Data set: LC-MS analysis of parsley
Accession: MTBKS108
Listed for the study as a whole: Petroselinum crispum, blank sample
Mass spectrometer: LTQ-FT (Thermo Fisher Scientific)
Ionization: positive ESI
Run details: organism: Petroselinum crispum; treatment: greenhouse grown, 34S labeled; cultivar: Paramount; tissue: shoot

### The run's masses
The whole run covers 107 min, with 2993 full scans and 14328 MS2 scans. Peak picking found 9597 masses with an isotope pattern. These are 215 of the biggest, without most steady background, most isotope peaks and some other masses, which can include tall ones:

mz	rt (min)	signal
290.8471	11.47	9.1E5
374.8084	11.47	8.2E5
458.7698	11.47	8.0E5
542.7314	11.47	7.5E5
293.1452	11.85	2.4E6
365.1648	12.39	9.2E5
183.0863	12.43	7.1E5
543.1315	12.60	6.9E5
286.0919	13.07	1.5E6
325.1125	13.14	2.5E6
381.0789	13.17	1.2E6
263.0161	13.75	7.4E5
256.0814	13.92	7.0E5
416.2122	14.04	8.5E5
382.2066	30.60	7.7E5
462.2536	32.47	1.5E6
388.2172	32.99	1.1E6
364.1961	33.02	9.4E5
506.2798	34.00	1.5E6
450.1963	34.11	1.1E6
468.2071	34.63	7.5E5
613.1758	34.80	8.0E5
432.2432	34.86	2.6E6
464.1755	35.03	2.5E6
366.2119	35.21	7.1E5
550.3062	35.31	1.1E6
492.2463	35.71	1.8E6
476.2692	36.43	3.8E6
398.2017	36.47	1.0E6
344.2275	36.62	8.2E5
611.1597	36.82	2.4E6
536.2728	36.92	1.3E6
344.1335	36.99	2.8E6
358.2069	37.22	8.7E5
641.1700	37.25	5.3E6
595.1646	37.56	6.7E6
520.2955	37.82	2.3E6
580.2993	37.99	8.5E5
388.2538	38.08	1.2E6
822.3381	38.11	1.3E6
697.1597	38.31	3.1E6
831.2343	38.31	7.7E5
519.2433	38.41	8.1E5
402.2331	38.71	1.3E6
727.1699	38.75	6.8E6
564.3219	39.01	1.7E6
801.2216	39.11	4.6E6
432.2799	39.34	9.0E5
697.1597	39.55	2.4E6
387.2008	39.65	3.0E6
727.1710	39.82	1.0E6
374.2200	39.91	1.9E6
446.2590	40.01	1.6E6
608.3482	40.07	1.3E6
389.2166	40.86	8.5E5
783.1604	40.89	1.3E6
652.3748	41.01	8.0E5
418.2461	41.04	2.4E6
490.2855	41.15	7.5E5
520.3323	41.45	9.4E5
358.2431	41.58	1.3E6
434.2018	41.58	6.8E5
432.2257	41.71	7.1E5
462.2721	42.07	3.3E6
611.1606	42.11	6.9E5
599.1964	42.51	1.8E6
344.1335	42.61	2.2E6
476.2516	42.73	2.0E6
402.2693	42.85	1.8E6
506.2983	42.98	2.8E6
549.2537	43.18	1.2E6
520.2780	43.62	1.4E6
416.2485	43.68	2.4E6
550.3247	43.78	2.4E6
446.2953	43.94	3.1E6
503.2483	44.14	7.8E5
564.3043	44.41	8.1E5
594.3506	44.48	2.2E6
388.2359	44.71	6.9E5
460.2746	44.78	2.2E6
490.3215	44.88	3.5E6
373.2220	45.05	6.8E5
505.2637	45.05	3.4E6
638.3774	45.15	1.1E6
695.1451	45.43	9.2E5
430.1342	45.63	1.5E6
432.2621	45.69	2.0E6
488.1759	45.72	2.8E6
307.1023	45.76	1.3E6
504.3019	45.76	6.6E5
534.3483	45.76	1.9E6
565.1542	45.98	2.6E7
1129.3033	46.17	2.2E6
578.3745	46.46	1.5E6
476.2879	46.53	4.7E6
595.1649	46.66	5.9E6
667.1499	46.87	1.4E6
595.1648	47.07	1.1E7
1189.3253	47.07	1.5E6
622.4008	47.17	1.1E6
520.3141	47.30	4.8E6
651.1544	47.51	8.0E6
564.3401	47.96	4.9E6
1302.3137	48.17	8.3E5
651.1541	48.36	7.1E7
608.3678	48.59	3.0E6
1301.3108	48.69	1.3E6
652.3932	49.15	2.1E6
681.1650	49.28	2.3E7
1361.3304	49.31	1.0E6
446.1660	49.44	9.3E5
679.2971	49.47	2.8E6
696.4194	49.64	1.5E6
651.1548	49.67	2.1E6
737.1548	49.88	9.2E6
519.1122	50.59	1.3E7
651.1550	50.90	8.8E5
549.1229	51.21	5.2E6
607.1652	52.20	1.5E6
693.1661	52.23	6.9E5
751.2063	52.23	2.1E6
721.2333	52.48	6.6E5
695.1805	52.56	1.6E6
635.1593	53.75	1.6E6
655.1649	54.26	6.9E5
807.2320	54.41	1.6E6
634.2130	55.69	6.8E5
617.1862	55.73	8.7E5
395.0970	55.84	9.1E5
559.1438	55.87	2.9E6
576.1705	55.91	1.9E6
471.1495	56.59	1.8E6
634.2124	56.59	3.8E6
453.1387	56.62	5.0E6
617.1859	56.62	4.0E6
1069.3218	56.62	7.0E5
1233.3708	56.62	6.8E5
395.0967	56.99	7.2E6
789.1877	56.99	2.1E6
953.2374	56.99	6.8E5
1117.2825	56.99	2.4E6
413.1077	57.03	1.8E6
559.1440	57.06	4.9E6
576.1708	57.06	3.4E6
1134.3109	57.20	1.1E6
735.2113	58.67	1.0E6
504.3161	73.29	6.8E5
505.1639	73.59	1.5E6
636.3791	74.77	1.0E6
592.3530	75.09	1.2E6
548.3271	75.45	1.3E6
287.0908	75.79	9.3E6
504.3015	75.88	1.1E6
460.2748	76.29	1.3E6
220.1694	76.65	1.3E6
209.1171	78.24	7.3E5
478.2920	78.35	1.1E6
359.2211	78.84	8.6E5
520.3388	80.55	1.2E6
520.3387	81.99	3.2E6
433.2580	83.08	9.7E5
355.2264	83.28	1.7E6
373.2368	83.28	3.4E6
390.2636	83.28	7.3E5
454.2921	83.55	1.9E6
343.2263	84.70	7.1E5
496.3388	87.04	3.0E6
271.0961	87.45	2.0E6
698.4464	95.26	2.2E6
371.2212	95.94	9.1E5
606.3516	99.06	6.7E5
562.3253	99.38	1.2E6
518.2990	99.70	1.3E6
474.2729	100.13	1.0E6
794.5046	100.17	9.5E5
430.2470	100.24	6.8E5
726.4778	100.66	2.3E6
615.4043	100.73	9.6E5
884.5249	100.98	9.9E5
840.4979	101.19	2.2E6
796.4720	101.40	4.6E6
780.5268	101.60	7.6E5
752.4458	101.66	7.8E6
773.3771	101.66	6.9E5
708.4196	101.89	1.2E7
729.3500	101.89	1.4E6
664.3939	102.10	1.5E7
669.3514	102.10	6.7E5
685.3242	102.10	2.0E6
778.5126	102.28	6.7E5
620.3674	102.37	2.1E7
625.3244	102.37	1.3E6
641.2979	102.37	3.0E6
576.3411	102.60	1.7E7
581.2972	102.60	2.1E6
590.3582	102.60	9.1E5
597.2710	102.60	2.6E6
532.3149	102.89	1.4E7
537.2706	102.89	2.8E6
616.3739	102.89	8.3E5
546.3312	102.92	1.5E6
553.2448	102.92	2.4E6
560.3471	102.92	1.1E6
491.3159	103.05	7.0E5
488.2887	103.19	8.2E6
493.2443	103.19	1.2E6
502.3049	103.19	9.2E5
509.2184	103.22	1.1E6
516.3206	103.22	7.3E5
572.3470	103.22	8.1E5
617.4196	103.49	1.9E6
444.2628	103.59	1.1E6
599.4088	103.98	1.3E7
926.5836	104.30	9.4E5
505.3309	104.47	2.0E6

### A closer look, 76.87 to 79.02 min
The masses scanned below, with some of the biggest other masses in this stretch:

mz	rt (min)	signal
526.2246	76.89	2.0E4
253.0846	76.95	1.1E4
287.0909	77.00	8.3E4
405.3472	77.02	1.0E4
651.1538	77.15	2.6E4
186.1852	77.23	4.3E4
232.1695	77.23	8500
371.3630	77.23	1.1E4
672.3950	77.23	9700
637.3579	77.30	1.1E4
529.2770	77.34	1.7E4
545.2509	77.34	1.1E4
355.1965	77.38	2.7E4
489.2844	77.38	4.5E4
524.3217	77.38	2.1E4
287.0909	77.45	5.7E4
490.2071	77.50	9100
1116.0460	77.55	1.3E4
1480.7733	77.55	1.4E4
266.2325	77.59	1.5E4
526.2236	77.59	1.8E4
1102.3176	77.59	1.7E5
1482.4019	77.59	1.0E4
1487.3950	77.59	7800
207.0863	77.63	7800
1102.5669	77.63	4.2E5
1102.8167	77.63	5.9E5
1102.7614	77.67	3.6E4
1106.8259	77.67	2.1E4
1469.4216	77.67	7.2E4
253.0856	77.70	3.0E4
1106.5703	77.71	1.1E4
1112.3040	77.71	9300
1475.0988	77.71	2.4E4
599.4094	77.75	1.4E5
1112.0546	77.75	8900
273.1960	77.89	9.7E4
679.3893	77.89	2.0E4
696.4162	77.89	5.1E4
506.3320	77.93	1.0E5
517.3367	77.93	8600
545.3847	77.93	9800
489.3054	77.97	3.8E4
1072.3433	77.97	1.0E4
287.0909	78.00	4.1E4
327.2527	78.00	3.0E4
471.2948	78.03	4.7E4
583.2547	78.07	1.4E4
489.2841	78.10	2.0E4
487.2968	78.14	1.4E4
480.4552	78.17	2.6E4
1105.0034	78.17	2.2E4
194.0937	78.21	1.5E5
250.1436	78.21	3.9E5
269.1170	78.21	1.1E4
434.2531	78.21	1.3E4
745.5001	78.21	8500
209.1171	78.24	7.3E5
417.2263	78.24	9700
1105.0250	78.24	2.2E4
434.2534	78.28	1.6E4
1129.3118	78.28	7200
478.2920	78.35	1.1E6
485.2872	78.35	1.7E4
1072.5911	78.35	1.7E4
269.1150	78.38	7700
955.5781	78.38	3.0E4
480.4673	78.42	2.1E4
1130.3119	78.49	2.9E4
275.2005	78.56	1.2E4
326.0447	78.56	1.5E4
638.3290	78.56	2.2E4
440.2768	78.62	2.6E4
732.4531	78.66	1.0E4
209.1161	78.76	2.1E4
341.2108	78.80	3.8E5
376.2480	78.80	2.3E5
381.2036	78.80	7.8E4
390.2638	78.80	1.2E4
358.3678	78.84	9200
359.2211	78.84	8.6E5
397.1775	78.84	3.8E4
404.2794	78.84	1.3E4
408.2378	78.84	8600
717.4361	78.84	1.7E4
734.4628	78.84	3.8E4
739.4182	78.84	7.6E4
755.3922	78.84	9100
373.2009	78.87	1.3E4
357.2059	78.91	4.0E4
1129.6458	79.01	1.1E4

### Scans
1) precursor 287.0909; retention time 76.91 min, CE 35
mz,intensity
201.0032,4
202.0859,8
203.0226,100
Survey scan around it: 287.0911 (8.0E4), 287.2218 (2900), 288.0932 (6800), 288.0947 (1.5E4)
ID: Composition C16H15O5+; not identified further. A better scan would help confirm this. Much of the strong signal is not assigned to this ion.

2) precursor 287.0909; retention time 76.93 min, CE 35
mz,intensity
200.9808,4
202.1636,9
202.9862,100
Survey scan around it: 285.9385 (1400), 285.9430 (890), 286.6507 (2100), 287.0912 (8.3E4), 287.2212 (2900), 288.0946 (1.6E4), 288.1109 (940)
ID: Composition C16H15O5+; not identified further. A better scan would help confirm this. Much of the strong signal is not assigned to this ion.

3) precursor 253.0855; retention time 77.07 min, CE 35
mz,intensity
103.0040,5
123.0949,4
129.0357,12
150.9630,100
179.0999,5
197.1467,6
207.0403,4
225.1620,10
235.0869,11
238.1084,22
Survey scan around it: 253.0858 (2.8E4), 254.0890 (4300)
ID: Best ion formula, uncertain: C16H13O3+. A better scan would help confirm this. Much of the strong signal is not assigned to this ion.

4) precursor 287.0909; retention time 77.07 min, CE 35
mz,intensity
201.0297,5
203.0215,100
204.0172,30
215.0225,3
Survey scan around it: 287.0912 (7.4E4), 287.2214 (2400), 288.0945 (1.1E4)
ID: Composition C16H15O5+; not identified further. A better scan would help confirm this. Much of the strong signal is not assigned to this ion.

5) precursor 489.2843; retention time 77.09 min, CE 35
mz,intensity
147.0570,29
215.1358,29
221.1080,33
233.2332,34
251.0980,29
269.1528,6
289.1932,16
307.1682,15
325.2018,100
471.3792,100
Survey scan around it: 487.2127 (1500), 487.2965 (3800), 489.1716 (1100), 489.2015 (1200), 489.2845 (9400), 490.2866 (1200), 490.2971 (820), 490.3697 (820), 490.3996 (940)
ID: Best ion formula, uncertain: C28H41O7+. A better scan would help confirm this. Much of the strong signal is not assigned to this ion.

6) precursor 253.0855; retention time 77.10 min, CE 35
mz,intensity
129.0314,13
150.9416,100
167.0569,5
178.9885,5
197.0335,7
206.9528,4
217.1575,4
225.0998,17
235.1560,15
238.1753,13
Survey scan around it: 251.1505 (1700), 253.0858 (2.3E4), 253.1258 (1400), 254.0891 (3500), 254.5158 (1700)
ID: Best ion formula, uncertain: C16H13O3+. A better scan would help confirm this. Much of the strong signal is not assigned to this ion.

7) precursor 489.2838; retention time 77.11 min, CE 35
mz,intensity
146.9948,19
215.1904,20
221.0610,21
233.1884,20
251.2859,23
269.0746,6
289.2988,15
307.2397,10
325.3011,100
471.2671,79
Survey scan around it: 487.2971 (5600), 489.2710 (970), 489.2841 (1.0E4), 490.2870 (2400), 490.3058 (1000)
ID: Best ion formula, uncertain: C28H41O7+. A better scan would help confirm this. Much of the strong signal is not assigned to this ion.

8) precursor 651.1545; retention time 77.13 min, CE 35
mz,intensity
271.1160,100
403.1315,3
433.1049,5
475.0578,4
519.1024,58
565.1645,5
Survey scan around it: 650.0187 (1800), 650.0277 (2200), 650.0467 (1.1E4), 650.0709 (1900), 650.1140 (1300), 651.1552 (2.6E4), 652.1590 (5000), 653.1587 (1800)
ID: Composition C29H31O17+; not identified further. A better scan would help confirm this.

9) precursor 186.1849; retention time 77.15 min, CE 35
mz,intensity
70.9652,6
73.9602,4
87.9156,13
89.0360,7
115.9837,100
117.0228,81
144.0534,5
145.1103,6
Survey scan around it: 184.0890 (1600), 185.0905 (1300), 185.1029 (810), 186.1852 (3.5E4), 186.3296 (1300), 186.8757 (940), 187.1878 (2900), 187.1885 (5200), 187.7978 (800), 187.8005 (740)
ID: Composition C11H24NO+; not identified further. A better scan would help confirm this. Much of the strong signal is not assigned to this ion.

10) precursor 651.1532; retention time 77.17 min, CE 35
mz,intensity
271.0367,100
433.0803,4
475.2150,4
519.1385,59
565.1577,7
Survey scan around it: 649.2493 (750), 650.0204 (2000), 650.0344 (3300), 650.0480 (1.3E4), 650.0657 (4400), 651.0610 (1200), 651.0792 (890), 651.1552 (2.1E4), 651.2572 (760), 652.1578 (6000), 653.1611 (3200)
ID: Composition C29H31O17+; not identified further. A better scan would help confirm this.

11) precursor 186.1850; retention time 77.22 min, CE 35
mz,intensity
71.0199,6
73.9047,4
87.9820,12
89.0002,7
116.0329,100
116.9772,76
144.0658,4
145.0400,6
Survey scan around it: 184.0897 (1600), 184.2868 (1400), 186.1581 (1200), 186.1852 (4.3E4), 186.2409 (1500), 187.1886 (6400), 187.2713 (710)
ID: Composition C11H24NO+; not identified further. A better scan would help confirm this. Much of the strong signal is not assigned to this ion.

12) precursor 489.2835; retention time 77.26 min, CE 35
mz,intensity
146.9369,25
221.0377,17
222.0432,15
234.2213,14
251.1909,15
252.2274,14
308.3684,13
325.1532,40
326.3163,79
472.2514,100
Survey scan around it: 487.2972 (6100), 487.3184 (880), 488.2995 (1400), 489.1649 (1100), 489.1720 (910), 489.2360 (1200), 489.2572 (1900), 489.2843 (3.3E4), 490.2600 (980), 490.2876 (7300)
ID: Best ion formula, uncertain: C28H41O7+. A better scan would help confirm this. Much of the strong signal is not assigned to this ion.

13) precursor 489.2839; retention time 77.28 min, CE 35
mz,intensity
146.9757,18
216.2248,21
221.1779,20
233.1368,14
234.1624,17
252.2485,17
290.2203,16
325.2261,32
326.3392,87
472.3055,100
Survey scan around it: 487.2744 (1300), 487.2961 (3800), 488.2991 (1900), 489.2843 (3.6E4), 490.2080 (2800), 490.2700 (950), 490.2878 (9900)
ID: Best ion formula, uncertain: C28H41O7+. A better scan would help confirm this. Much of the strong signal is not assigned to this ion.

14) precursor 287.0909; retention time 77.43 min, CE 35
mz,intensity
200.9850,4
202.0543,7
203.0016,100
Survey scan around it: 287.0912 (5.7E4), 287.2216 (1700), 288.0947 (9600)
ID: Composition C16H15O5+; not identified further. A better scan would help confirm this. Much of the strong signal is not assigned to this ion.

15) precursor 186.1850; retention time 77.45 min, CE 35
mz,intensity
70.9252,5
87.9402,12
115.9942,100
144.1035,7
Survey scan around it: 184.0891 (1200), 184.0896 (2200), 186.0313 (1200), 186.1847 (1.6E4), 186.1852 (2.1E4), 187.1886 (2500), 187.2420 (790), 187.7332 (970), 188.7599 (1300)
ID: Composition C11H24NO+; not identified further. A better scan would help confirm this. Much of the strong signal is not assigned to this ion.

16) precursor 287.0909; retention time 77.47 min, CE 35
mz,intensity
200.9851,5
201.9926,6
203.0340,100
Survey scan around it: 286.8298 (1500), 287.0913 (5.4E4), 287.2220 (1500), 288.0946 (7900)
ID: Best ion formula, uncertain: C16H15O5+. Estimated probability 0.89. Likely class: Coumarins and derivatives.
Candidates for C16H14O5 [M+H]+, with the chance of each: Oxypeucedanin, CC1(C)OC1COc1c2ccoc2cc2oc(=O)ccc12 0.26 | Pabulenol, C=C(C)C(O)COc1c2ccoc2cc2oc(=O)ccc12 0.04 | other 0.70
Annotated peaks: 203.0340 C11H7O4+ (C5H8O lost)

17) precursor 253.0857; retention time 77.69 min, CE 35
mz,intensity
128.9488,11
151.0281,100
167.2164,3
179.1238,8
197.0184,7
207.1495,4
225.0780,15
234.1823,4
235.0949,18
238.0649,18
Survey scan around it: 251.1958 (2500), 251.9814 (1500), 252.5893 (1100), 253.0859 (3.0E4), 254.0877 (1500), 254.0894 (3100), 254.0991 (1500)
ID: Best ion formula, uncertain: C16H13O3+. A better scan would help confirm this. Much of the strong signal is not assigned to this ion.

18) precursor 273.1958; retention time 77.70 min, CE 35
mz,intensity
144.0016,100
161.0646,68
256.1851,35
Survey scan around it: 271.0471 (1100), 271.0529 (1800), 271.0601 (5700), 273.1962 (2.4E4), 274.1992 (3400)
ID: Composition C17H25N2O+; not identified further. A better scan would help confirm this. Much of the strong signal is not assigned to this ion.

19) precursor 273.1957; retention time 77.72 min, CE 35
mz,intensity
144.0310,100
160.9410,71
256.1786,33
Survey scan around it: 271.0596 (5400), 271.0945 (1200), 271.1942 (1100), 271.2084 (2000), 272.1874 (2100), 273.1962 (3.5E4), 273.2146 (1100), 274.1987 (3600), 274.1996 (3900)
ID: Composition C17H25N2O+; not identified further. A better scan would help confirm this. Much of the strong signal is not assigned to this ion.

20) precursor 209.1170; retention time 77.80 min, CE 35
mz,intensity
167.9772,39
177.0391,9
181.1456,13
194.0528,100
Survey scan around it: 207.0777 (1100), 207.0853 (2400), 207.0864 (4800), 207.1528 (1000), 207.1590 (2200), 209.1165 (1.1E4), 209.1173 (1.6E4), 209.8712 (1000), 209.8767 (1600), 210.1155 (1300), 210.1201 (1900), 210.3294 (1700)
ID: Composition C12H17O3+; not identified further. A better scan would help confirm this. Much of the strong signal is not assigned to this ion.

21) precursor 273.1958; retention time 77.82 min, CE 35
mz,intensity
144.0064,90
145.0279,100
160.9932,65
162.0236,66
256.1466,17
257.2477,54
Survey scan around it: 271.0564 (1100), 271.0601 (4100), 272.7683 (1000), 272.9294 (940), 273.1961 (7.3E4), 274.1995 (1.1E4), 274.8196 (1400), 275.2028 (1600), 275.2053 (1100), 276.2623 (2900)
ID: Composition C17H25N2O+; not identified further. A better scan would help confirm this. Much of the strong signal is not assigned to this ion.

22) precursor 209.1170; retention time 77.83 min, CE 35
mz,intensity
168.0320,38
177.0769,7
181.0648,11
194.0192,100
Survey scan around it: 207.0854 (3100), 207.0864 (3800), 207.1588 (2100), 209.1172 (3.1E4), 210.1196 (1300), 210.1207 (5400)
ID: Composition C12H17O3+; not identified further. A better scan would help confirm this. Much of the strong signal is not assigned to this ion.

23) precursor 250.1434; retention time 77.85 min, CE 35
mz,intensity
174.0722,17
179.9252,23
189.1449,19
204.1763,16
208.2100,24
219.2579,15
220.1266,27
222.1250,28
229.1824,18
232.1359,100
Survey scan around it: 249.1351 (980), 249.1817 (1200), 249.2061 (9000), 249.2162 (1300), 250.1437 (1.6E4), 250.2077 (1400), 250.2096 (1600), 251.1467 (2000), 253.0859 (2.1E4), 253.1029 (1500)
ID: Best ion formula, uncertain: C14H20NO3+. Much of the strong signal is not assigned to this ion.

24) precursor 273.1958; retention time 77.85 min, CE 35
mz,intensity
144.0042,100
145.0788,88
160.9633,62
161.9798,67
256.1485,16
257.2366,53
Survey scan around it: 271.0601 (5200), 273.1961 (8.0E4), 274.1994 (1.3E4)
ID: Composition C17H25N2O+; not identified further. A better scan would help confirm this. Much of the strong signal is not assigned to this ion.

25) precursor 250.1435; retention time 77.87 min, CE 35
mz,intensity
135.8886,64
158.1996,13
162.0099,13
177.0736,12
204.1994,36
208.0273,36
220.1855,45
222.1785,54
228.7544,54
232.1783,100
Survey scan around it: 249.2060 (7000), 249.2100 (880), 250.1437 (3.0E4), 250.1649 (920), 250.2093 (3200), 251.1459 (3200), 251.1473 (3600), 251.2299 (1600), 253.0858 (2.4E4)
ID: Best ion formula, uncertain: C14H20NO3+. Another ion of the same compound would help confirm this. Much of the strong signal is not assigned to this ion.

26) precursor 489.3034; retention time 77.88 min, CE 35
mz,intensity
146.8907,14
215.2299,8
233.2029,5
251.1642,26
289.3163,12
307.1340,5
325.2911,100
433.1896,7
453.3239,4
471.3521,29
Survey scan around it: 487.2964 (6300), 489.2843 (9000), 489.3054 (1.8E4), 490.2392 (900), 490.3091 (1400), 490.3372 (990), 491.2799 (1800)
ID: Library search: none. Candidate ion formulas, none certain: C23H46N4O3PS+ 0.17.

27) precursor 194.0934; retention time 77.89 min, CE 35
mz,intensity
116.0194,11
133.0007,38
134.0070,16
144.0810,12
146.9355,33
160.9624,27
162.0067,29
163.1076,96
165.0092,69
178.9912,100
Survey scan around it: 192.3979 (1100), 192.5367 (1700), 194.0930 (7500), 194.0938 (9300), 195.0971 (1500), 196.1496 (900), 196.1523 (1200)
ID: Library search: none. Formula: undetermined.

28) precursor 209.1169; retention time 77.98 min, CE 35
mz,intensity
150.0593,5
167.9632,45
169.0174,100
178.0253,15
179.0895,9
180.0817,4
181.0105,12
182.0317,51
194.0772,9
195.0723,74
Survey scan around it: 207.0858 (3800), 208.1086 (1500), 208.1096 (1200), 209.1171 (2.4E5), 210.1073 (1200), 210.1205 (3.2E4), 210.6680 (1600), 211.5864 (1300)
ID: Composition C12H17O3+; not identified further. A better scan would help confirm this. Much of the strong signal is not assigned to this ion.

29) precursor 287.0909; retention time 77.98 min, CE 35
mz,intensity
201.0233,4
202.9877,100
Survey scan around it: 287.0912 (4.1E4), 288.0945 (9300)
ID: Composition C16H15O5+; not identified further. A better scan would help confirm this. Much of the strong signal is not assigned to this ion.

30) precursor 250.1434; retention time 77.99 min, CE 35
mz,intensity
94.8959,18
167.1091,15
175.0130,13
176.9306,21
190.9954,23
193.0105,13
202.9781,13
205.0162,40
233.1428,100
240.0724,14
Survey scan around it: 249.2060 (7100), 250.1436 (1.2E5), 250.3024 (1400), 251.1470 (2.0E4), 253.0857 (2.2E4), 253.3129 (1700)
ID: Best ion formula, uncertain: C14H20NO3+. Much of the strong signal is not assigned to this ion.

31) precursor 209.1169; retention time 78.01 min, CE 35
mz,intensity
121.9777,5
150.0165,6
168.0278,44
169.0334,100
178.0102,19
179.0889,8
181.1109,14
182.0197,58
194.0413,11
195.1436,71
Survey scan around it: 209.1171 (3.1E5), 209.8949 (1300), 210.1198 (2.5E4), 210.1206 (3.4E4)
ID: Composition C12H17O3+; not identified further. A better scan would help confirm this. Much of the strong signal is not assigned to this ion.

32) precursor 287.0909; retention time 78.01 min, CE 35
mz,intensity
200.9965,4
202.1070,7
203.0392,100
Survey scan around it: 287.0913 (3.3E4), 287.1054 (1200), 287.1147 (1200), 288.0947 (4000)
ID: Composition C16H15O5+; not identified further. A better scan would help confirm this. Much of the strong signal is not assigned to this ion.

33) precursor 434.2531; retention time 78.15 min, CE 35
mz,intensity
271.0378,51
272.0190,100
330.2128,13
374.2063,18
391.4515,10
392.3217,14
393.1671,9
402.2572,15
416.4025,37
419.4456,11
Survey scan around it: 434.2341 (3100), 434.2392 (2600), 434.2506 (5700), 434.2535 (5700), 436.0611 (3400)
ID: Best ion formula, uncertain: C24H36NO6+. Another ion of the same compound would help confirm this. Much of the strong signal is not assigned to this ion. The spectrum may be mixed.

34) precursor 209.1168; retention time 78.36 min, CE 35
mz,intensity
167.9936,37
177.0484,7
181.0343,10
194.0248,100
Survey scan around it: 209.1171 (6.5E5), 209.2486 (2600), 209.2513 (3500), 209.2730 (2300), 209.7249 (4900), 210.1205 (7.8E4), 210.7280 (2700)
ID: Best ion formula, uncertain: C12H17O3+. Much of the strong signal is not assigned to this ion.

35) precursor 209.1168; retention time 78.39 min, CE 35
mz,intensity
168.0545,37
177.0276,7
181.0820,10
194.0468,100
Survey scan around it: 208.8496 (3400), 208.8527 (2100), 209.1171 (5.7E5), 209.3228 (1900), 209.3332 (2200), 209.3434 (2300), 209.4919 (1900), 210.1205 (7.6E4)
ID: Composition C12H17O3+; not identified further. A better scan would help confirm this. Much of the strong signal is not assigned to this ion.

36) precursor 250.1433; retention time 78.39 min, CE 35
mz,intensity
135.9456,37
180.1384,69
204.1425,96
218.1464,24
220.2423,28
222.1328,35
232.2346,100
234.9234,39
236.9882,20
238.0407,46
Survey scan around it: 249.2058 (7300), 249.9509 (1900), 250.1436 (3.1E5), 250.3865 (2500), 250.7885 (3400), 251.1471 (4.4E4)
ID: Best ion formula, uncertain: C14H20NO3+. A better scan would help confirm this. Much of the strong signal is not assigned to this ion.

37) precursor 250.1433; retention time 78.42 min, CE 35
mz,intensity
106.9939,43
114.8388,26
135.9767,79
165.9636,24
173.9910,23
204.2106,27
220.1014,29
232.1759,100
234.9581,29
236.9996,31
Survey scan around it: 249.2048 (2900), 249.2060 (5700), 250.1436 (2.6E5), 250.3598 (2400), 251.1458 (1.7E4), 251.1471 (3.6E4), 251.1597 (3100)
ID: Best ion formula, uncertain: C14H20NO3+. A better scan would help confirm this. Much of the strong signal is not assigned to this ion.

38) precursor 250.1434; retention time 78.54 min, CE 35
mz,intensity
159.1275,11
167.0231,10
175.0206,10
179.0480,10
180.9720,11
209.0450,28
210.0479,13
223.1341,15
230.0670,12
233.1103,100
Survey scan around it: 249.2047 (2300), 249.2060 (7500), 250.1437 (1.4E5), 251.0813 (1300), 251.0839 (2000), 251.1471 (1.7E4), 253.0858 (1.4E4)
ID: Best ion formula, uncertain: C14H20NO3+. A better scan would help confirm this. Much of the strong signal is not assigned to this ion.

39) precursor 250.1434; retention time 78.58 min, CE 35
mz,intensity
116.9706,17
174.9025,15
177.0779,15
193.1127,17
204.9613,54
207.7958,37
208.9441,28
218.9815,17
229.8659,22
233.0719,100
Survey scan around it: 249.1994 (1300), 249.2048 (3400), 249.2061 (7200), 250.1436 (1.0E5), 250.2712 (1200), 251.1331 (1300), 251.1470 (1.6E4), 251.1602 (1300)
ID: Best ion formula, uncertain: C14H20NO3+. A better scan would help confirm this. Much of the strong signal is not assigned to this ion.

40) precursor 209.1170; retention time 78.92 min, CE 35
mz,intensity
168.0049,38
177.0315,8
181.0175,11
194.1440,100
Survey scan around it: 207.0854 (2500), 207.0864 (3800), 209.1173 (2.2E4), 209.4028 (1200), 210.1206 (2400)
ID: Best ion formula, uncertain: C12H17O3+. Much of the strong signal is not assigned to this ion.

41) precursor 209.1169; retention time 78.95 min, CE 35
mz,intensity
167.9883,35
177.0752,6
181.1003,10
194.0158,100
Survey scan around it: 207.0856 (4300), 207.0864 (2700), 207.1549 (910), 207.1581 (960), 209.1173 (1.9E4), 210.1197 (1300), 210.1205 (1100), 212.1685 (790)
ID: Composition C12H17O3+; not identified further. A better scan would help confirm this. Much of the strong signal is not assigned to this ion.

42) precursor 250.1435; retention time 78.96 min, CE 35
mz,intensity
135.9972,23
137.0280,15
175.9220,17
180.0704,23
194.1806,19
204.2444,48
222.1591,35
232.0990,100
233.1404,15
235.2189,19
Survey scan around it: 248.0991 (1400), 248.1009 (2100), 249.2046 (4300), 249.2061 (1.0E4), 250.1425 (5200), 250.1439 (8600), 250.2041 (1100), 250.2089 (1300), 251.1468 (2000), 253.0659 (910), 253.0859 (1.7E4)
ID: Composition C14H20NO3+; not identified further. Another ion of the same compound would help confirm this. Much of the strong signal is not assigned to this ion. The spectrum may be mixed.

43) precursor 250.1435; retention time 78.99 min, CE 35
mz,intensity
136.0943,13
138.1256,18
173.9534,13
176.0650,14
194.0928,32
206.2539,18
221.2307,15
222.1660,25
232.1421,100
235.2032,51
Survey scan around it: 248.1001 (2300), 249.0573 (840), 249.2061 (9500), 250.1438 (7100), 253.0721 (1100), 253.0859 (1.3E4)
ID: Best ion formula, uncertain: C14H20NO3+. Much of the strong signal is not assigned to this ion.

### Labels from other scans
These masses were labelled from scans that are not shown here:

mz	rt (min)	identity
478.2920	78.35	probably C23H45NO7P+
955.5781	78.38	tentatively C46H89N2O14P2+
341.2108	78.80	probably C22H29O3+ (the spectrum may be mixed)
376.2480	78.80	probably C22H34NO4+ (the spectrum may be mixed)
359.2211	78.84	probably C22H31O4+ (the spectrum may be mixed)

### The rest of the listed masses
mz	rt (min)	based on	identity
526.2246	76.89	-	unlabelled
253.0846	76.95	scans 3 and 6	tentatively C16H13O3+ (the spectrum may be mixed)
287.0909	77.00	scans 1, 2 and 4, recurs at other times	probably C16H15O5+ (the spectrum may be mixed) (perhaps background, or a peak's tail)
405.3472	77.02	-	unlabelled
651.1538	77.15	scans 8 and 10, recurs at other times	probably C29H31O17+ (perhaps background, or a peak's tail)
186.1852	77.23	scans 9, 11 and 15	probably C11H24NO+ (the spectrum may be mixed)
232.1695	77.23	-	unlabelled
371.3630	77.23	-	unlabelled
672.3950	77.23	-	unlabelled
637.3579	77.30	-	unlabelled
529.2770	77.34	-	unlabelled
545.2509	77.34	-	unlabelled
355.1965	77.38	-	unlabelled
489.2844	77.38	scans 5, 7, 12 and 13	tentatively C28H41O7+ (the spectrum may be mixed)
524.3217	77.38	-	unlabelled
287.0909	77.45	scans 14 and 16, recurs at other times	probably C16H15O5+ (the spectrum may be mixed) (perhaps background, or a peak's tail)
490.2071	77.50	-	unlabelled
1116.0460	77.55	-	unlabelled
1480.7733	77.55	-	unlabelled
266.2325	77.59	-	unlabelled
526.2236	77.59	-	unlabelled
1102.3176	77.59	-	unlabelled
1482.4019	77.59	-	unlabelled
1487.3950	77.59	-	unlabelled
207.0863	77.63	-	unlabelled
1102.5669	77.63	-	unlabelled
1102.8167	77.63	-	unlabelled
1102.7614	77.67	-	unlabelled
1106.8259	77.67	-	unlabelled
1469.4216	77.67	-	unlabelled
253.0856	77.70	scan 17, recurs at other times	tentatively C16H13O3+ (the spectrum may be mixed) (perhaps background, or a peak's tail)
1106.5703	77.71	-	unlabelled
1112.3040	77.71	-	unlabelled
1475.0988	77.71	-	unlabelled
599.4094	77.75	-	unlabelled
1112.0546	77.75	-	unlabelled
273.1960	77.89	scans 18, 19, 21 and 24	probably C17H25N2O+ (the spectrum may be mixed)
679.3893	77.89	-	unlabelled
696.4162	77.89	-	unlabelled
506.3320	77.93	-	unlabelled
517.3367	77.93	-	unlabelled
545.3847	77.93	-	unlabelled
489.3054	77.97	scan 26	unlabelled
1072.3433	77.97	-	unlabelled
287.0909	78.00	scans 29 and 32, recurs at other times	probably C16H15O5+ (the spectrum may be mixed) (perhaps background, or a peak's tail)
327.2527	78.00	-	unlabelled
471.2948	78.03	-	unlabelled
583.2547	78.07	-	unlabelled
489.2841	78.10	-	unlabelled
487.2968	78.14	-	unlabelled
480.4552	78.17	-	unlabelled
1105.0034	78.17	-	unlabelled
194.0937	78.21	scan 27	unlabelled
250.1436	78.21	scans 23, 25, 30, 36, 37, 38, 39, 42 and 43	tentatively C14H20NO3+ (the spectrum may be mixed)
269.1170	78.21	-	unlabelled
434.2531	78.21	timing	probably [2M+NH4]+ of the molecule that gives 209.1171 (C12H16O3)
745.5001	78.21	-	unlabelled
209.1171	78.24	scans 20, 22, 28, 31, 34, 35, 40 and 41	probably C12H17O3+ (the spectrum may be mixed), which with 417.2263 and 434.2531 fits [M+H]+ of C12H16O3
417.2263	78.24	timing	probably [2M+H]+ of the molecule that gives 209.1171 (C12H16O3)
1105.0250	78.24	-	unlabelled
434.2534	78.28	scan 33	tentatively C24H36NO6+ (the spectrum may be mixed)
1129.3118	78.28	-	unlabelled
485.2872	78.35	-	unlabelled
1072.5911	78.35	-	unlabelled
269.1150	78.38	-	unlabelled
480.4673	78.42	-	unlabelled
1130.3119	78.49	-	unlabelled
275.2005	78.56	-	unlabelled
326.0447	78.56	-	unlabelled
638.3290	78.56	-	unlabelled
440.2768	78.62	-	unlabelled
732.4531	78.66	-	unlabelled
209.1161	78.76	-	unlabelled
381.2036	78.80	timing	probably [M+Na]+ of the molecule that gives 359.2211 (C22H30O4)
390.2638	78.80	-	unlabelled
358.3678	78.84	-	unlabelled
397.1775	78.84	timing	probably [M+K]+ of the molecule that gives 359.2211 (C22H30O4)
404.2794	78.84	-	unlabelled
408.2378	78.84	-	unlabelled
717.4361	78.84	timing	probably [2M+H]+ of the molecule that gives 359.2211 (C22H30O4)
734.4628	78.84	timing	probably [2M+NH4]+ of the molecule that gives 359.2211 (C22H30O4)
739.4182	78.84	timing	probably [2M+Na]+ of the molecule that gives 359.2211 (C22H30O4)
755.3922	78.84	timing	probably [2M+K]+ of the molecule that gives 359.2211 (C22H30O4)
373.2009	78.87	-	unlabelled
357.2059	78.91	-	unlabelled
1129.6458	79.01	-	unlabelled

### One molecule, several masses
- At 78.24 min, 3 masses probably come from one molecule, C12H16O3: 209.1171 [M+H]+, 417.2263 [2M+H]+ and 434.2531 [2M+NH4]+.
- At 78.84 min, 7 masses probably come from one molecule, C22H30O4: 359.2211 [M+H]+, 381.2036 [M+Na]+, 397.1775 [M+K]+, 717.4361 [2M+H]+, 739.4182 [2M+Na]+, 734.4628 [2M+NH4]+ and 755.3922 [2M+K]+.